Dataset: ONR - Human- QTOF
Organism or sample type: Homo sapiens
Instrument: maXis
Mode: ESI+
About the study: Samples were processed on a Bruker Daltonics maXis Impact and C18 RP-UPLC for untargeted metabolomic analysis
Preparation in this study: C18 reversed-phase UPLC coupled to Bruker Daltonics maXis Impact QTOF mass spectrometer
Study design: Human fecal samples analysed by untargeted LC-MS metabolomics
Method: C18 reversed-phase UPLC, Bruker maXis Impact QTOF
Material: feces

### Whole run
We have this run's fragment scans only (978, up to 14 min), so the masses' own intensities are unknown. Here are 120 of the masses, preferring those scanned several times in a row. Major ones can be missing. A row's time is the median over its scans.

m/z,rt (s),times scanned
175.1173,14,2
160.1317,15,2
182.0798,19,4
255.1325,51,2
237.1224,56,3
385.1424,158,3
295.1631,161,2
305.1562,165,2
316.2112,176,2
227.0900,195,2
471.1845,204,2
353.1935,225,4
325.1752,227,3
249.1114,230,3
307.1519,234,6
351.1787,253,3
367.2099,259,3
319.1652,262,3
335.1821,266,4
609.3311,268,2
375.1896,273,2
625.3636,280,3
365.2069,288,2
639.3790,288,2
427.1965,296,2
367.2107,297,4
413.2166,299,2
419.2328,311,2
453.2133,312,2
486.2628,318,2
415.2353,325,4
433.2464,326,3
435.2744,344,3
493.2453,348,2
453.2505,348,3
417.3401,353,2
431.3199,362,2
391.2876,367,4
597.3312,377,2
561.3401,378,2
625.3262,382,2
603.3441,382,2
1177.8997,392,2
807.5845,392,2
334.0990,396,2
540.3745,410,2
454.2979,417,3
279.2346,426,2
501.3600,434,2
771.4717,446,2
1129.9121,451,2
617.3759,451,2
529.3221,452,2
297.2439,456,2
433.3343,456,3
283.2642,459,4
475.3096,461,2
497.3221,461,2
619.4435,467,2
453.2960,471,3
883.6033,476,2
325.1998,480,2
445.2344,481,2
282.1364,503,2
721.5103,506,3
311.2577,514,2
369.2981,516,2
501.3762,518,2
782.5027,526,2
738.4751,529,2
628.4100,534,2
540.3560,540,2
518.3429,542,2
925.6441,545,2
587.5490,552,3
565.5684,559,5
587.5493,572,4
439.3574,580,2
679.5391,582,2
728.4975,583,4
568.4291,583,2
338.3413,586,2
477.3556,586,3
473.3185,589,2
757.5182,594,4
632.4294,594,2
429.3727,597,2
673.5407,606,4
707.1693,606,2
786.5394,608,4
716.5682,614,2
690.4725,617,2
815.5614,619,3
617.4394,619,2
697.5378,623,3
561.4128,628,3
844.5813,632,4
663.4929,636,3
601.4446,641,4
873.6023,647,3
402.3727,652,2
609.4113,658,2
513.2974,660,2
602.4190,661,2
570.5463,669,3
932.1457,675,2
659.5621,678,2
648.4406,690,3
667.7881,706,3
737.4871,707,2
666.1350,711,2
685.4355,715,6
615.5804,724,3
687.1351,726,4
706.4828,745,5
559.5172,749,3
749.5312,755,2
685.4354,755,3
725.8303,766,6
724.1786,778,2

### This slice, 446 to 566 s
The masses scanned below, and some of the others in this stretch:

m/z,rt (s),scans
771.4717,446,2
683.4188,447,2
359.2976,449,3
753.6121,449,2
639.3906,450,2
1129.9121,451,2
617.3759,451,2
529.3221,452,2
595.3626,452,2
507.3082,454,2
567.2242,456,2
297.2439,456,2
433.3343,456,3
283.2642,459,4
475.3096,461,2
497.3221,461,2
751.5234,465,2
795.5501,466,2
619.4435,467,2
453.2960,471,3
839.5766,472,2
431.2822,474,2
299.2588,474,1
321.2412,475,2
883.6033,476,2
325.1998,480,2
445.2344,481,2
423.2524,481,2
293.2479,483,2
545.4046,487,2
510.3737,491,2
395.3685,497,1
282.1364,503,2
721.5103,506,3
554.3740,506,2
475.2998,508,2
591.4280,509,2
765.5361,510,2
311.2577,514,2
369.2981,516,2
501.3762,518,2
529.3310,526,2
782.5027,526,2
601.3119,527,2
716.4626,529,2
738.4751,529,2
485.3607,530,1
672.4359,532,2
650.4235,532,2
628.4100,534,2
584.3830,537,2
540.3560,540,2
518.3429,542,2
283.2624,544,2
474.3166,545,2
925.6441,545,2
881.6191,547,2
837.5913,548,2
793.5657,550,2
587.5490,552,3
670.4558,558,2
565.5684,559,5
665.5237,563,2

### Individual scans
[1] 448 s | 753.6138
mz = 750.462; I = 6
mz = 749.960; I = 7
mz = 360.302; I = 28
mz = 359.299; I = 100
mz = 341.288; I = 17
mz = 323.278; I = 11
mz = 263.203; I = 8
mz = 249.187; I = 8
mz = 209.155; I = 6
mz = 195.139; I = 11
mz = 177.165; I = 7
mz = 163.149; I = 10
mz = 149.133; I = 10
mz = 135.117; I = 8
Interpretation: The ion is C48H81O6+. Much of the strong signal is not assigned to this ion.

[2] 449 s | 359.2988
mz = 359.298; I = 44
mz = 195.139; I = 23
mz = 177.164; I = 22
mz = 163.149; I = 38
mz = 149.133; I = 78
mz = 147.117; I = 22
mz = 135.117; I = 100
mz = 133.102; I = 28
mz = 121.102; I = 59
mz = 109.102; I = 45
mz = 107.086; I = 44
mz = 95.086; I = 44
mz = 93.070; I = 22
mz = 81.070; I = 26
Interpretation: Tentatively Lithocholic acid, CC(CCC(=O)O)C1CCC2C3CCC4CC(O)CCC4(C)C3CCC12C (C24H40O3, [M+H-H2O]+). (p = 0.60).
Structure candidates for C24H40O3 [M+H-H2O]+, most likely first:
  Lithocholic acid, CC(CCC(=O)O)C1CCC2C3CCC4CC(O)CCC4(C)C3CCC12C: 60%
  CC(CCC(=O)O)C1CCC2C3CCC4CCCC(O)C4(C)C3CCC12C: 4%
  7alpha-Hydroxy-5beta-cholan-24-oic Acid, CC(CCC(=O)O)C1CCC2C3C(O)CC4CCCCC4(C)C3CCC12C: 3%
  none of these: 33%
Annotated peaks:
  195.139 C12H19O2+
  177.164 C13H21+
  163.149 C12H19+
  149.133 C11H17+
  147.117 C11H15+
  135.117 C10H15+
  133.102 C10H13+
  121.102 C9H13+
  109.102 C8H13+
  107.086 C8H11+
  95.086 C7H11+
  93.070 C7H9+
  81.070 C6H9+

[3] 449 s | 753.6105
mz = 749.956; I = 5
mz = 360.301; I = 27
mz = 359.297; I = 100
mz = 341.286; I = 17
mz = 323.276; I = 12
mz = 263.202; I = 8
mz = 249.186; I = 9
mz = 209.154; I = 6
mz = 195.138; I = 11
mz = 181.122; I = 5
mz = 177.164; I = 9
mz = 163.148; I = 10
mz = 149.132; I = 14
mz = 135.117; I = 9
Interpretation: Appears at about the same time as scan 2, and together they fit one molecule, C24H40O3, as [M+H-H2O]+ there and [2M+H]+ here. That would make the ion C48H81O6+.

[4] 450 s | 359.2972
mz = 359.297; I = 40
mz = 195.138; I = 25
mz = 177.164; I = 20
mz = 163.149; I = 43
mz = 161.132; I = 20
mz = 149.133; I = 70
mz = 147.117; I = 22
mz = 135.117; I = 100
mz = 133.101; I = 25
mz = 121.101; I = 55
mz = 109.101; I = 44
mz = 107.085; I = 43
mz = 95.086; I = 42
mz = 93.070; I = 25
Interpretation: Tentatively Lithocholic acid, CC(CCC(=O)O)C1CCC2C3CCC4CC(O)CCC4(C)C3CCC12C (C24H40O3, [M+H-H2O]+). (p = 0.60).
Structure candidates for C24H40O3 [M+H-H2O]+, most likely first:
  Lithocholic acid, CC(CCC(=O)O)C1CCC2C3CCC4CC(O)CCC4(C)C3CCC12C: 60%
  CC(CCC(=O)O)C1CCC2C3CCC4CCCC(O)C4(C)C3CCC12C: 4%
  7alpha-Hydroxy-5beta-cholan-24-oic Acid, CC(CCC(=O)O)C1CCC2C3C(O)CC4CCCCC4(C)C3CCC12C: 3%
  none of these: 33%
Annotated peaks:
  359.297 C24H39O2+ (precursor)
  195.138 C12H19O2+
  177.164 C13H21+
  163.149 C12H19+
  161.132 C12H17+
  149.133 C11H17+
  147.117 C11H15+
  135.117 C10H15+
  133.101 C10H13+
  121.101 C9H13+
  109.101 C8H13+
  107.085 C8H11+
  95.086 C7H11+
  93.070 C7H9+

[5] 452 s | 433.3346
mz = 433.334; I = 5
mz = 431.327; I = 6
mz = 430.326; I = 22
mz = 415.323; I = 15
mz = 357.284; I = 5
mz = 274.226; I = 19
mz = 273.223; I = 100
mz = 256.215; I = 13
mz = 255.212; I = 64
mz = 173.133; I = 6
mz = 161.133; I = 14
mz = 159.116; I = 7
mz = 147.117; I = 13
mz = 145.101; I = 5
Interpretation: Tentatively Barbourgenin, CC1C2C(CC3C4CCC5CC(O)CCC5(C)C4CCC32C)OC12CCC(CO)CO2 or a related isomer (C27H44O4, [M+H]+). (p = 0.50).
Annotated peaks:
  433.334 C27H45O4+ (precursor)
  415.323 C27H43O3+ (H2O lost)
  273.223 C19H29O+
  255.212 C19H27+
  173.133 C13H17+
  161.133 C12H17+
  159.116 C12H15+
  147.117 C11H15+
  145.101 C11H13+

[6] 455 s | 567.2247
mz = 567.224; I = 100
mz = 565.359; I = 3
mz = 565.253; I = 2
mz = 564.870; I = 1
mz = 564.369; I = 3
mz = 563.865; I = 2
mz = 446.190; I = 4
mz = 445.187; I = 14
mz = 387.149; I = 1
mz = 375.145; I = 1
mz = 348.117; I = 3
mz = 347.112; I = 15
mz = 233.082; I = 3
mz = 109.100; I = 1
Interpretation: C29H36NaO10+; most likely C29H36O10 as [M+Na]+. No structure assigned. A better scan would help confirm this. (p = 0.73).
Annotated peaks:
  567.224 C29H36NaO10+ (precursor)
  445.187 C24H29O8+
  375.145 C20H23O7+
  233.082 C13H13O4+
  109.100 C8H13+

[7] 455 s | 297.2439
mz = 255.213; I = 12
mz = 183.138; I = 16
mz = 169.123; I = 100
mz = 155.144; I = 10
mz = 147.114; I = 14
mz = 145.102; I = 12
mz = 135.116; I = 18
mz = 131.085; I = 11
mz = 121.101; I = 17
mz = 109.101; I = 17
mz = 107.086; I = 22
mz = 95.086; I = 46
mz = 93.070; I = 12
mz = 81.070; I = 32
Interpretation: Tentative composition C18H33O3+. A better scan would help confirm this. (p = 0.86).
Annotated peaks:
  183.138 C11H19O2+
  169.123 C10H17O2+
  155.144 C10H19O+
  147.114 C11H15+
  145.102 C11H13+
  135.116 C10H15+
  131.085 C10H11+
  121.101 C9H13+
  109.101 C8H13+
  107.086 C8H11+
  95.086 C7H11+
  93.070 C7H9+
  81.070 C6H9+

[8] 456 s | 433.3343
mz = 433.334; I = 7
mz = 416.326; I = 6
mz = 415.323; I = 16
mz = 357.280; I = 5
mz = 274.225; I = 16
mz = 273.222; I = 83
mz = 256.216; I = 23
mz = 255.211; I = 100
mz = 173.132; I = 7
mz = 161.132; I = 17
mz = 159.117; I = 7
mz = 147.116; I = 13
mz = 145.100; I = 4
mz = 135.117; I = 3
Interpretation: Tentatively Barbourgenin, CC1C2C(CC3C4CCC5CC(O)CCC5(C)C4CCC32C)OC12CCC(CO)CO2 or a related isomer (C27H44O4, [M+H]+). (p = 0.50).
Annotated peaks:
  433.334 C27H45O4+ (precursor)
  415.323 C27H43O3+ (H2O lost)
  357.280 C24H37O2+ (C3H8O2 lost)
  273.222 C19H29O+
  255.211 C19H27+
  173.132 C13H17+
  161.132 C12H17+
  159.117 C12H15+
  147.116 C11H15+

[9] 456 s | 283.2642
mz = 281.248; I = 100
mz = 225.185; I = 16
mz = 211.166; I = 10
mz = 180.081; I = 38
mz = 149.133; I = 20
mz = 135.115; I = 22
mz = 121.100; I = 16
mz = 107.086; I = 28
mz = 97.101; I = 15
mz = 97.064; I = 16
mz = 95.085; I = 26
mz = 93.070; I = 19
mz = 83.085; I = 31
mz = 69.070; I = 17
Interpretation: The ion is C18H35O2+. (p = 0.92).
Annotated peaks:
  225.185 C14H25O2+ (C4H10 lost)
  211.166 C13H23O2+ (C5H12 lost)
  149.133 C11H17+
  135.115 C10H15+
  121.100 C9H13+
  107.086 C8H11+
  97.101 C7H13+
  97.064 C6H9O+
  95.085 C7H11+
  93.070 C7H9+
  83.085 C6H11+
  69.070 C5H9+

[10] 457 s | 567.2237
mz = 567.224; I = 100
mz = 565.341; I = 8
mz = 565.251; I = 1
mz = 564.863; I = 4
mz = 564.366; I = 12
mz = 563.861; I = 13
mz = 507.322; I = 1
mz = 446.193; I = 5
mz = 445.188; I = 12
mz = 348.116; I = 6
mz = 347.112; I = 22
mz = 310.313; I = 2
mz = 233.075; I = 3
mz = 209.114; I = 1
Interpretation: C29H36NaO10+; most likely C29H36O10 as [M+Na]+. No structure assigned. A better scan would help confirm this. (p = 0.75).
Annotated peaks:
  567.224 C29H36NaO10+ (precursor)
  445.188 C24H29O8+
  233.075 C11H14NaO4+
  209.114 C10H18NaO3+

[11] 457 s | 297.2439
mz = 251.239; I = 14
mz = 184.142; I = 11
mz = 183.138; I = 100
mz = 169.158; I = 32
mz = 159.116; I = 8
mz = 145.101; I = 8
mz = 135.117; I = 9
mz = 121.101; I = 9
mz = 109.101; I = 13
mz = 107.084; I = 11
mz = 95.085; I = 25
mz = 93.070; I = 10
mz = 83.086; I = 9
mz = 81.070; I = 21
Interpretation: C18H33O3+; most likely C18H32O3 as [M+H]+. No structure assigned. (p = 0.82).
Annotated peaks:
  183.138 C11H19O2+
  169.158 C11H21O+
  159.116 C12H15+
  145.101 C11H13+
  135.117 C10H15+
  121.101 C9H13+
  109.101 C8H13+
  107.084 C8H11+
  95.085 C7H11+
  93.070 C7H9+
  83.086 C6H11+
  81.070 C6H9+

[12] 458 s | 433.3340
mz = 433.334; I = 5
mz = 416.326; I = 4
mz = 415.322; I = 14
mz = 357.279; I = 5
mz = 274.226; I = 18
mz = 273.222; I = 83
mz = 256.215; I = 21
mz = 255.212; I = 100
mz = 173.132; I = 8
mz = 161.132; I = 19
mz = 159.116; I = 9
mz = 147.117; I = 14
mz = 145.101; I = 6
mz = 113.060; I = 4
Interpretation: Tentatively Barbourgenin, CC1C2C(CC3C4CCC5CC(O)CCC5(C)C4CCC32C)OC12CCC(CO)CO2 or a related isomer (C27H44O4, [M+H]+). (p = 0.50).
Annotated peaks:
  433.334 C27H45O4+ (precursor)
  415.322 C27H43O3+ (H2O lost)
  357.279 C24H37O2+ (C3H8O2 lost)
  273.222 C19H29O+
  255.212 C19H27+
  173.132 C13H17+
  161.132 C12H17+
  159.116 C12H15+
  147.117 C11H15+
  145.101 C11H13+

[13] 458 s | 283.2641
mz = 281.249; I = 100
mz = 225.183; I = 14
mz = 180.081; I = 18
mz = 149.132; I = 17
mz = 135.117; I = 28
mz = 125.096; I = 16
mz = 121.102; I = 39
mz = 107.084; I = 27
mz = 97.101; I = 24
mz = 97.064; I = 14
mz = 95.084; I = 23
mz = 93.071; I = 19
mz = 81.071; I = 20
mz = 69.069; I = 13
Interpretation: The ion is C18H35O2+. (p = 1.00). Likely class: Fatty Acyls.
Annotated peaks:
  225.183 C14H25O2+ (C4H10 lost)
  149.132 C11H17+
  135.117 C10H15+
  125.096 C8H13O+
  121.102 C9H13+
  107.084 C8H11+
  97.101 C7H13+
  97.064 C6H9O+
  95.084 C7H11+
  93.071 C7H9+
  81.071 C6H9+
  69.069 C5H9+

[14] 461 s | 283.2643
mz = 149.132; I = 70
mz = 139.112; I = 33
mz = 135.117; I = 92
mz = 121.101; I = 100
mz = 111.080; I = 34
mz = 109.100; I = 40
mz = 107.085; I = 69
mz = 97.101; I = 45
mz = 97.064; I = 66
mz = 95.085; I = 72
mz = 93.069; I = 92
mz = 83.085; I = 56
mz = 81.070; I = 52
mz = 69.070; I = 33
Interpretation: C18H35O2+; most likely C18H34O2 as [M+H]+. No structure assigned. (p = 0.86).
Annotated peaks:
  149.132 C11H17+
  139.112 C9H15O+
  135.117 C10H15+
  121.101 C9H13+
  111.080 C7H11O+
  109.100 C8H13+
  107.085 C8H11+
  97.101 C7H13+
  97.064 C6H9O+
  95.085 C7H11+
  93.069 C7H9+
  83.085 C6H11+
  81.070 C6H9+
  69.070 C5H9+

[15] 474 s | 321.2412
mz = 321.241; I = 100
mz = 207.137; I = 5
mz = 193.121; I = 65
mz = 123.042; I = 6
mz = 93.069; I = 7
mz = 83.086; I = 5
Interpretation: Tentatively 10-Oxooctadecanoic acid, CCCCCCCCC(=O)CCCCCCCCC(=O)O (C18H34O3, [M+Na]+). Another ion of the same compound would help confirm this. (p = 0.59).
Annotated peaks:
  321.241 C18H34NaO3+ (precursor)
  207.137 C11H20NaO2+
  193.121 C10H18NaO2+
  93.069 C7H9+
  83.086 C6H11+

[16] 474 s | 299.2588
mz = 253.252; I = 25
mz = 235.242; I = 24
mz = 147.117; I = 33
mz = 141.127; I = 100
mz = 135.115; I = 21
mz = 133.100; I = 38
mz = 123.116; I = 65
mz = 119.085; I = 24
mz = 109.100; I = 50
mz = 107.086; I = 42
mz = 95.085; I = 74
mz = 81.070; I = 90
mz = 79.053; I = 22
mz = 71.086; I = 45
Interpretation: Appears at about the same time as scan 15, and together they fit one molecule, C18H34O3, as [M+Na]+ there and [M+H]+ here. Tentatively 10-Oxooctadecanoic acid, CCCCCCCCC(=O)CCCCCCCCC(=O)O (C18H34O3, [M+H]+). (p = 0.65). Likely class: Fatty Acyls.
Structure candidates for C18H34O3 [M+H]+, most likely first:
  10-Oxooctadecanoic acid, CCCCCCCCC(=O)CCCCCCCCC(=O)O: 65%
  none of these: 35%
Annotated peaks:
  253.252 C17H33O+ (CH2O2 lost)
  235.242 C17H31+ (CH2O2 + H2O lost)
  147.117 C11H15+
  141.127 C9H17O+
  135.115 C10H15+
  133.100 C10H13+
  123.116 C9H15+
  119.085 C9H11+
  109.100 C8H13+
  107.086 C8H11+
  95.085 C7H11+
  81.070 C6H9+
  79.053 C6H7+
  71.086 C5H11+

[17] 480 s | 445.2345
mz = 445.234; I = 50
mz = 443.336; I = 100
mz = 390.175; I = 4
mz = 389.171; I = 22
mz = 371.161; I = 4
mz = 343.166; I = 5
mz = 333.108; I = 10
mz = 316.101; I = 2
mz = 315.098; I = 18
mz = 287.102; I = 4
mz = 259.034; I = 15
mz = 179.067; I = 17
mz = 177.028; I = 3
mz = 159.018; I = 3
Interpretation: Tentative composition C20H39NaO7P+. A better scan would help confirm this.

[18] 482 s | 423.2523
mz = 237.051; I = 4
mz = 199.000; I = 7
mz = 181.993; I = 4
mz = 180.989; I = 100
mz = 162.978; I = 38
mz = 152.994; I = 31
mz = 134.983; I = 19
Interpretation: Tentatively dibutyl 2-dibutoxyphosphorylbutanedioate, CCCCOC(=O)CC(C(=O)OCCCC)P(=O)(OCCCC)OCCCC (C20H39O7P, [M+H]+). A better scan would help confirm this. (p = 0.55).
Structure candidates for C20H39O7P [M+H]+, most likely first:
  dibutyl 2-dibutoxyphosphorylbutanedioate, CCCCOC(=O)CC(C(=O)OCCCC)P(=O)(OCCCC)OCCCC: 55%
  none of these: 45%
Annotated peaks:
  237.051 C8H14O6P+
  180.989 C4H6O6P+
  162.978 C4H4O5P+
  152.994 C3H6O5P+
  134.983 C3H4O4P+

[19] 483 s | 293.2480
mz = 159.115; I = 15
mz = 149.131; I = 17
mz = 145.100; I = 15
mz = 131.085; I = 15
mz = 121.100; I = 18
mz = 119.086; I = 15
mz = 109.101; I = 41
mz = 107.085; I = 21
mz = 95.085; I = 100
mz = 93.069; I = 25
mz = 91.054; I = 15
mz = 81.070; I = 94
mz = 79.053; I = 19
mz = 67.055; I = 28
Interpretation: Tentatively the lipid FA 18:3 methyl ester (C19H32O2, [M+H]+). (p = 0.58).
Annotated peaks:
  159.115 C12H15+
  149.131 C11H17+
  145.100 C11H13+
  131.085 C10H11+
  121.100 C9H13+
  119.086 C9H11+
  109.101 C8H13+
  107.085 C8H11+
  95.085 C7H11+
  93.069 C7H9+
  91.054 C7H7+
  81.070 C6H9+
  79.053 C6H7+
  67.055 C5H7+

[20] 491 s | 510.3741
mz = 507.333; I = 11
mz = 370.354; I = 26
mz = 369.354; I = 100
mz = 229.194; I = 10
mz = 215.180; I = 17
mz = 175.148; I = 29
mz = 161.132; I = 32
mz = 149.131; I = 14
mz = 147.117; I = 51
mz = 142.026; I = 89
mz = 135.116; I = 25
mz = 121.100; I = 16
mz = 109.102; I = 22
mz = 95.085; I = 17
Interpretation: Tentatively CC(C)CCCC(C)C1CCC2C3CC=C4CC(OP(=O)(O)OCCN)CCC4(C)C3CCC12C (C29H52NO4P, [M+H]+). (p = 0.56).
Structure candidates for C29H52NO4P [M+H]+, most likely first:
  CC(C)CCCC(C)C1CCC2C3CC=C4CC(OP(=O)(O)OCCN)CCC4(C)C3CCC12C: 56%
  CC(C)CCCC(C)C1CCC2C3CC=C4CC(NCCOP(=O)(O)O)CCC4(C)C3CCC12C (in silico): 4%
  none of these: 40%
Annotated peaks:
  369.354 C27H45+
  229.194 C17H25+
  215.180 C16H23+
  175.148 C13H19+
  161.132 C12H17+
  149.131 C11H17+
  147.117 C11H15+
  142.026 C2H9NO4P+
  135.116 C10H15+
  121.100 C9H13+
  109.102 C8H13+
  95.085 C7H11+

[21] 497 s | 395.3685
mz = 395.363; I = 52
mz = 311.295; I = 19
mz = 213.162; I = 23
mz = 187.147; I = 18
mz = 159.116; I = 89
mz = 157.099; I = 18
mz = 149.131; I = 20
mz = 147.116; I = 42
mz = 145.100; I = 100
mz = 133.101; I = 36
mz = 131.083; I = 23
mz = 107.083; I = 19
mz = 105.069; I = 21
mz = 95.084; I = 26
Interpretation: Tentative composition C29H47+. (p = 0.88).
Structure candidates, most likely first:
  Ikshusterol, CCC(CCC(C)C1CCC2C3C(O)C=C4CC(O)CCC4(C)C3CCC12C)C(C)C as [M+H-2H2O]+: 19%
  Stigmast-4-ene-3,6-diol, CCC(CCC(C)C1CCC2C3CC(O)C4=CC(O)CCC4(C)C3CCC12C)C(C)C as [M+H-2H2O]+: 4%
  CCC(CCC(C)C1CCC2C3C=CC4=CC=CCC4(C)C3CCC12C)C(C)C as [M+H]+: 4%
  none of these: 73%
Annotated peaks:
  395.363 C29H47+ (precursor)
  213.162 C16H21+
  187.147 C14H19+
  159.116 C12H15+
  157.099 C12H13+
  149.131 C11H17+
  147.116 C11H15+
  145.100 C11H13+
  133.101 C10H13+
  131.083 C10H11+
  107.083 C8H11+
  105.069 C8H9+
  95.084 C7H11+

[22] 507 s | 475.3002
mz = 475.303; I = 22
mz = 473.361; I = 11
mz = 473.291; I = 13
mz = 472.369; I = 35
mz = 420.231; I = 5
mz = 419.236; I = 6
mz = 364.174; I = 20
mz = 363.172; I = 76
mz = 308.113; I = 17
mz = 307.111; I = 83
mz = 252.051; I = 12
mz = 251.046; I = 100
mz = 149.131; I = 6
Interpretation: C28H44O4P+; most likely C28H43O4P as [M+H]+. No structure assigned. (p = 0.89).
Annotated peaks:
  419.236 C24H36O4P+ (C4H8 lost)
  363.172 C20H28O4P+
  307.111 C16H20O4P+
  149.131 C11H17+

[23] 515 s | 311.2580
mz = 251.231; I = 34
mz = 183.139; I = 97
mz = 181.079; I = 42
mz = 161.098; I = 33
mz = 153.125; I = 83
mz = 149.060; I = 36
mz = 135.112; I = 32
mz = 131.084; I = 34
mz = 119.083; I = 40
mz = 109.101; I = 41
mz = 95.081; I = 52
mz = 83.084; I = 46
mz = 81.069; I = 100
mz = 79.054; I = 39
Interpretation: Tentative composition C19H35O3+. (p = 0.71).
Annotated peaks:
  183.139 C11H19O2+
  153.125 C10H17O+
  131.084 C10H11+
  109.101 C8H13+
  83.084 C6H11+
  81.069 C6H9+
  79.054 C6H7+

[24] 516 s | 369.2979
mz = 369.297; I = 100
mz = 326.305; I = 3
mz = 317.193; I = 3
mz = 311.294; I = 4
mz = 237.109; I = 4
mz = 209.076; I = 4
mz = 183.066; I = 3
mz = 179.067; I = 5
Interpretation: Tentative composition C22H41O4+.

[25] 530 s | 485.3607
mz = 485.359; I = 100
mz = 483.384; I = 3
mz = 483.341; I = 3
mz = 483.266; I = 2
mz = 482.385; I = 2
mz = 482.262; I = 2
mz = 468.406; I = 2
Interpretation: The ion is C29H50NaO4+. Another ion of the same compound would help confirm this.

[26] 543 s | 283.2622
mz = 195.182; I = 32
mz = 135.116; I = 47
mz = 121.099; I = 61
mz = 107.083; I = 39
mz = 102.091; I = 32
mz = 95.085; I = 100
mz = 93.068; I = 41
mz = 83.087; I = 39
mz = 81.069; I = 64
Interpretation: C18H35O2+; most likely C18H34O2 as [M+H]+. No structure assigned. (p = 0.92).
Annotated peaks:
  135.116 C10H15+
  121.099 C9H13+
  95.085 C7H11+
  93.068 C7H9+
  81.069 C6H9+

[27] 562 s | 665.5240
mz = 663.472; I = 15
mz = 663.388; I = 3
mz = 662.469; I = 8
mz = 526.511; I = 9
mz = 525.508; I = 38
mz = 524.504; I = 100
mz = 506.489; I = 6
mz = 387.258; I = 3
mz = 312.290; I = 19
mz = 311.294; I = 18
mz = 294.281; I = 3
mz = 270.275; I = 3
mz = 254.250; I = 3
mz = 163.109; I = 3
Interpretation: C35H74N2O7P+; most likely C35H73N2O7P as [M+H]+. No structure assigned. (p = 0.96). Likely class: Organic phosphoric acids and derivatives.
Annotated peaks:
  524.504 C33H66NO3+
  506.489 C33H64NO2+
  312.290 C19H38NO2+
  311.294 C20H39O2+

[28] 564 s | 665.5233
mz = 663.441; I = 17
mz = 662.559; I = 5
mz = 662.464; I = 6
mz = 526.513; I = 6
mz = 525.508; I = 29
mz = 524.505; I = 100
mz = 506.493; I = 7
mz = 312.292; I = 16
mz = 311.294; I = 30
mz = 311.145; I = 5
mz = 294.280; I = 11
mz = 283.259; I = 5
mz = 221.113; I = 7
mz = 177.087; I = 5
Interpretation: C35H74N2O7P+; most likely C35H73N2O7P as [M+H]+. No structure assigned. (p = 0.93).
Annotated peaks:
  524.505 C33H66NO3+
  506.493 C33H64NO2+
  311.294 C20H39O2+
  294.280 C19H36NO+
  283.259 C18H35O2+
  177.087 C6H13N2O4+

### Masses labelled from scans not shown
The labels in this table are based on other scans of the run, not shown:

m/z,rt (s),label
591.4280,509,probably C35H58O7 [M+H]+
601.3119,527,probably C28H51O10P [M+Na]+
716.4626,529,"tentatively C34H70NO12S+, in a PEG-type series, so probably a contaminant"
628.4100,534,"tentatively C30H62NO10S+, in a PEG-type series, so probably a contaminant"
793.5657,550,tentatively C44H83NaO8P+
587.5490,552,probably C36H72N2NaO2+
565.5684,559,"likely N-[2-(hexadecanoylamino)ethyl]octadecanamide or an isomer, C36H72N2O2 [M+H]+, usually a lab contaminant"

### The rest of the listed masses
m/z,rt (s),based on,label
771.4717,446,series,"probably an ethoxylated polymer, one of a series 44.026 Da apart in neutral mass"
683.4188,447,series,"probably an ethoxylated polymer, one of a series 44.026 Da apart in neutral mass"
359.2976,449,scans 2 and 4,"tentatively Lithocholic acid, C24H40O3 [M+H-H2O]+"
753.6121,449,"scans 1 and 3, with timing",probably [2M+H]+ of the molecule that gives 359.2976 (tentatively Lithocholic acid)
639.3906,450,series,"probably an ethoxylated polymer, one of a series 44.026 Da apart in neutral mass"
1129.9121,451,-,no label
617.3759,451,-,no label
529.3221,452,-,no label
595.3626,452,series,"probably an ethoxylated polymer, one of a series 44.026 Da apart in neutral mass"
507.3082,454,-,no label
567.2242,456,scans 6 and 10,probably C29H36O10 [M+Na]+
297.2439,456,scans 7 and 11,probably C18H32O3 [M+H]+
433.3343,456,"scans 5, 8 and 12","tentatively Barbourgenin or an isomer, C27H44O4 [M+H]+"
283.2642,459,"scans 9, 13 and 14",probably C18H34O2 [M+H]+
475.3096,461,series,"probably an ethoxylated polymer, one of a series 44.026 Da apart in neutral mass"
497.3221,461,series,"probably an ethoxylated polymer, one of a series 44.026 Da apart in neutral mass"
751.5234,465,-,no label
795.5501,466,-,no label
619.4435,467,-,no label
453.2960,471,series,"probably an ethoxylated polymer, one of a series 44.026 Da apart in neutral mass"
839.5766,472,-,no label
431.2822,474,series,"probably an ethoxylated polymer, one of a series 44.026 Da apart in neutral mass"
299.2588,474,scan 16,"tentatively 10-Oxooctadecanoic acid, C18H34O3 [M+H]+"
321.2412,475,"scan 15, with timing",probably [M+Na]+ of the molecule that gives 299.2588 (tentatively 10-Oxooctadecanoic acid)
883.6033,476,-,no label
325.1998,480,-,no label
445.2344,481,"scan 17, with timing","probably [M+Na]+ of the molecule that gives 423.2524 (tentatively dibutyl 2-dibutoxyphosphorylbutanedioate), usually a lab contaminant"
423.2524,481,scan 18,"tentatively dibutyl 2-dibutoxyphosphorylbutanedioate, C20H39O7P [M+H]+, usually a lab contaminant"
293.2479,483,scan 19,"tentatively FA 18:3 methyl ester, C19H32O2 [M+H]+"
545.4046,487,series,"probably an ethoxylated polymer, one of a series 44.026 Da apart in neutral mass"
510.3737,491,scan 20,"tentatively CC(C)CCCC(C)C1CCC2C3CC=C4CC(OP(=O)(O)OCCN)CCC4(C)C3CCC12C, C29H52NO4P [M+H]+"
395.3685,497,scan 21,tentatively C29H47+
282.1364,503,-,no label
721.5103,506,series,"probably an ethoxylated polymer, one of a series 44.026 Da apart in neutral mass"
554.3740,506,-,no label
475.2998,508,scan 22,probably C28H43O4P [M+H]+
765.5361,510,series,"probably an ethoxylated polymer, one of a series 44.026 Da apart in neutral mass"
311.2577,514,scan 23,tentatively C19H35O3+
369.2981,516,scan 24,tentatively C22H41O4+
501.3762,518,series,"probably an ethoxylated polymer, one of a series 44.026 Da apart in neutral mass"
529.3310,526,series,"probably an ethoxylated polymer, one of a series 44.026 Da apart in neutral mass"
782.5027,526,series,"probably an ethoxylated polymer, one of a series 44.026 Da apart in neutral mass"
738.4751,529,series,"probably an ethoxylated polymer, one of a series 44.026 Da apart in neutral mass"
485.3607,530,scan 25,probably C29H50NaO4+
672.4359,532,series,"probably an ethoxylated polymer, one of a series 44.026 Da apart in neutral mass"
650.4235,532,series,"probably an ethoxylated polymer, one of a series 44.026 Da apart in neutral mass"
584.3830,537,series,"probably an ethoxylated polymer, one of a series 44.026 Da apart in neutral mass"
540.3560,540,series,"probably an ethoxylated polymer, one of a series 44.026 Da apart in neutral mass"
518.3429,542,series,"probably an ethoxylated polymer, one of a series 44.026 Da apart in neutral mass"
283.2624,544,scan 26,probably C18H34O2 [M+H]+
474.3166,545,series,"probably an ethoxylated polymer, one of a series 44.026 Da apart in neutral mass"
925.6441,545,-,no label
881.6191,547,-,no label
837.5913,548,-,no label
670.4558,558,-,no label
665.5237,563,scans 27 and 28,probably C35H73N2O7P [M+H]+

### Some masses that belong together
- At 449 s, 2 masses probably come from one molecule, tentatively Lithocholic acid (C24H40O3): 359.2976 [M+H-H2O]+ and 753.6121 [2M+H]+.
- At 474 s, 2 masses probably come from one molecule, tentatively 10-Oxooctadecanoic acid (C18H34O3): 299.2588 [M+H]+ and 321.2412 [M+Na]+.
- At 481 s, 2 masses probably come from one molecule, tentatively dibutyl 2-dibutoxyphosphorylbutanedioate (C20H39O7P), usually a lab contaminant: 423.2524 [M+H]+ and 445.2344 [M+Na]+.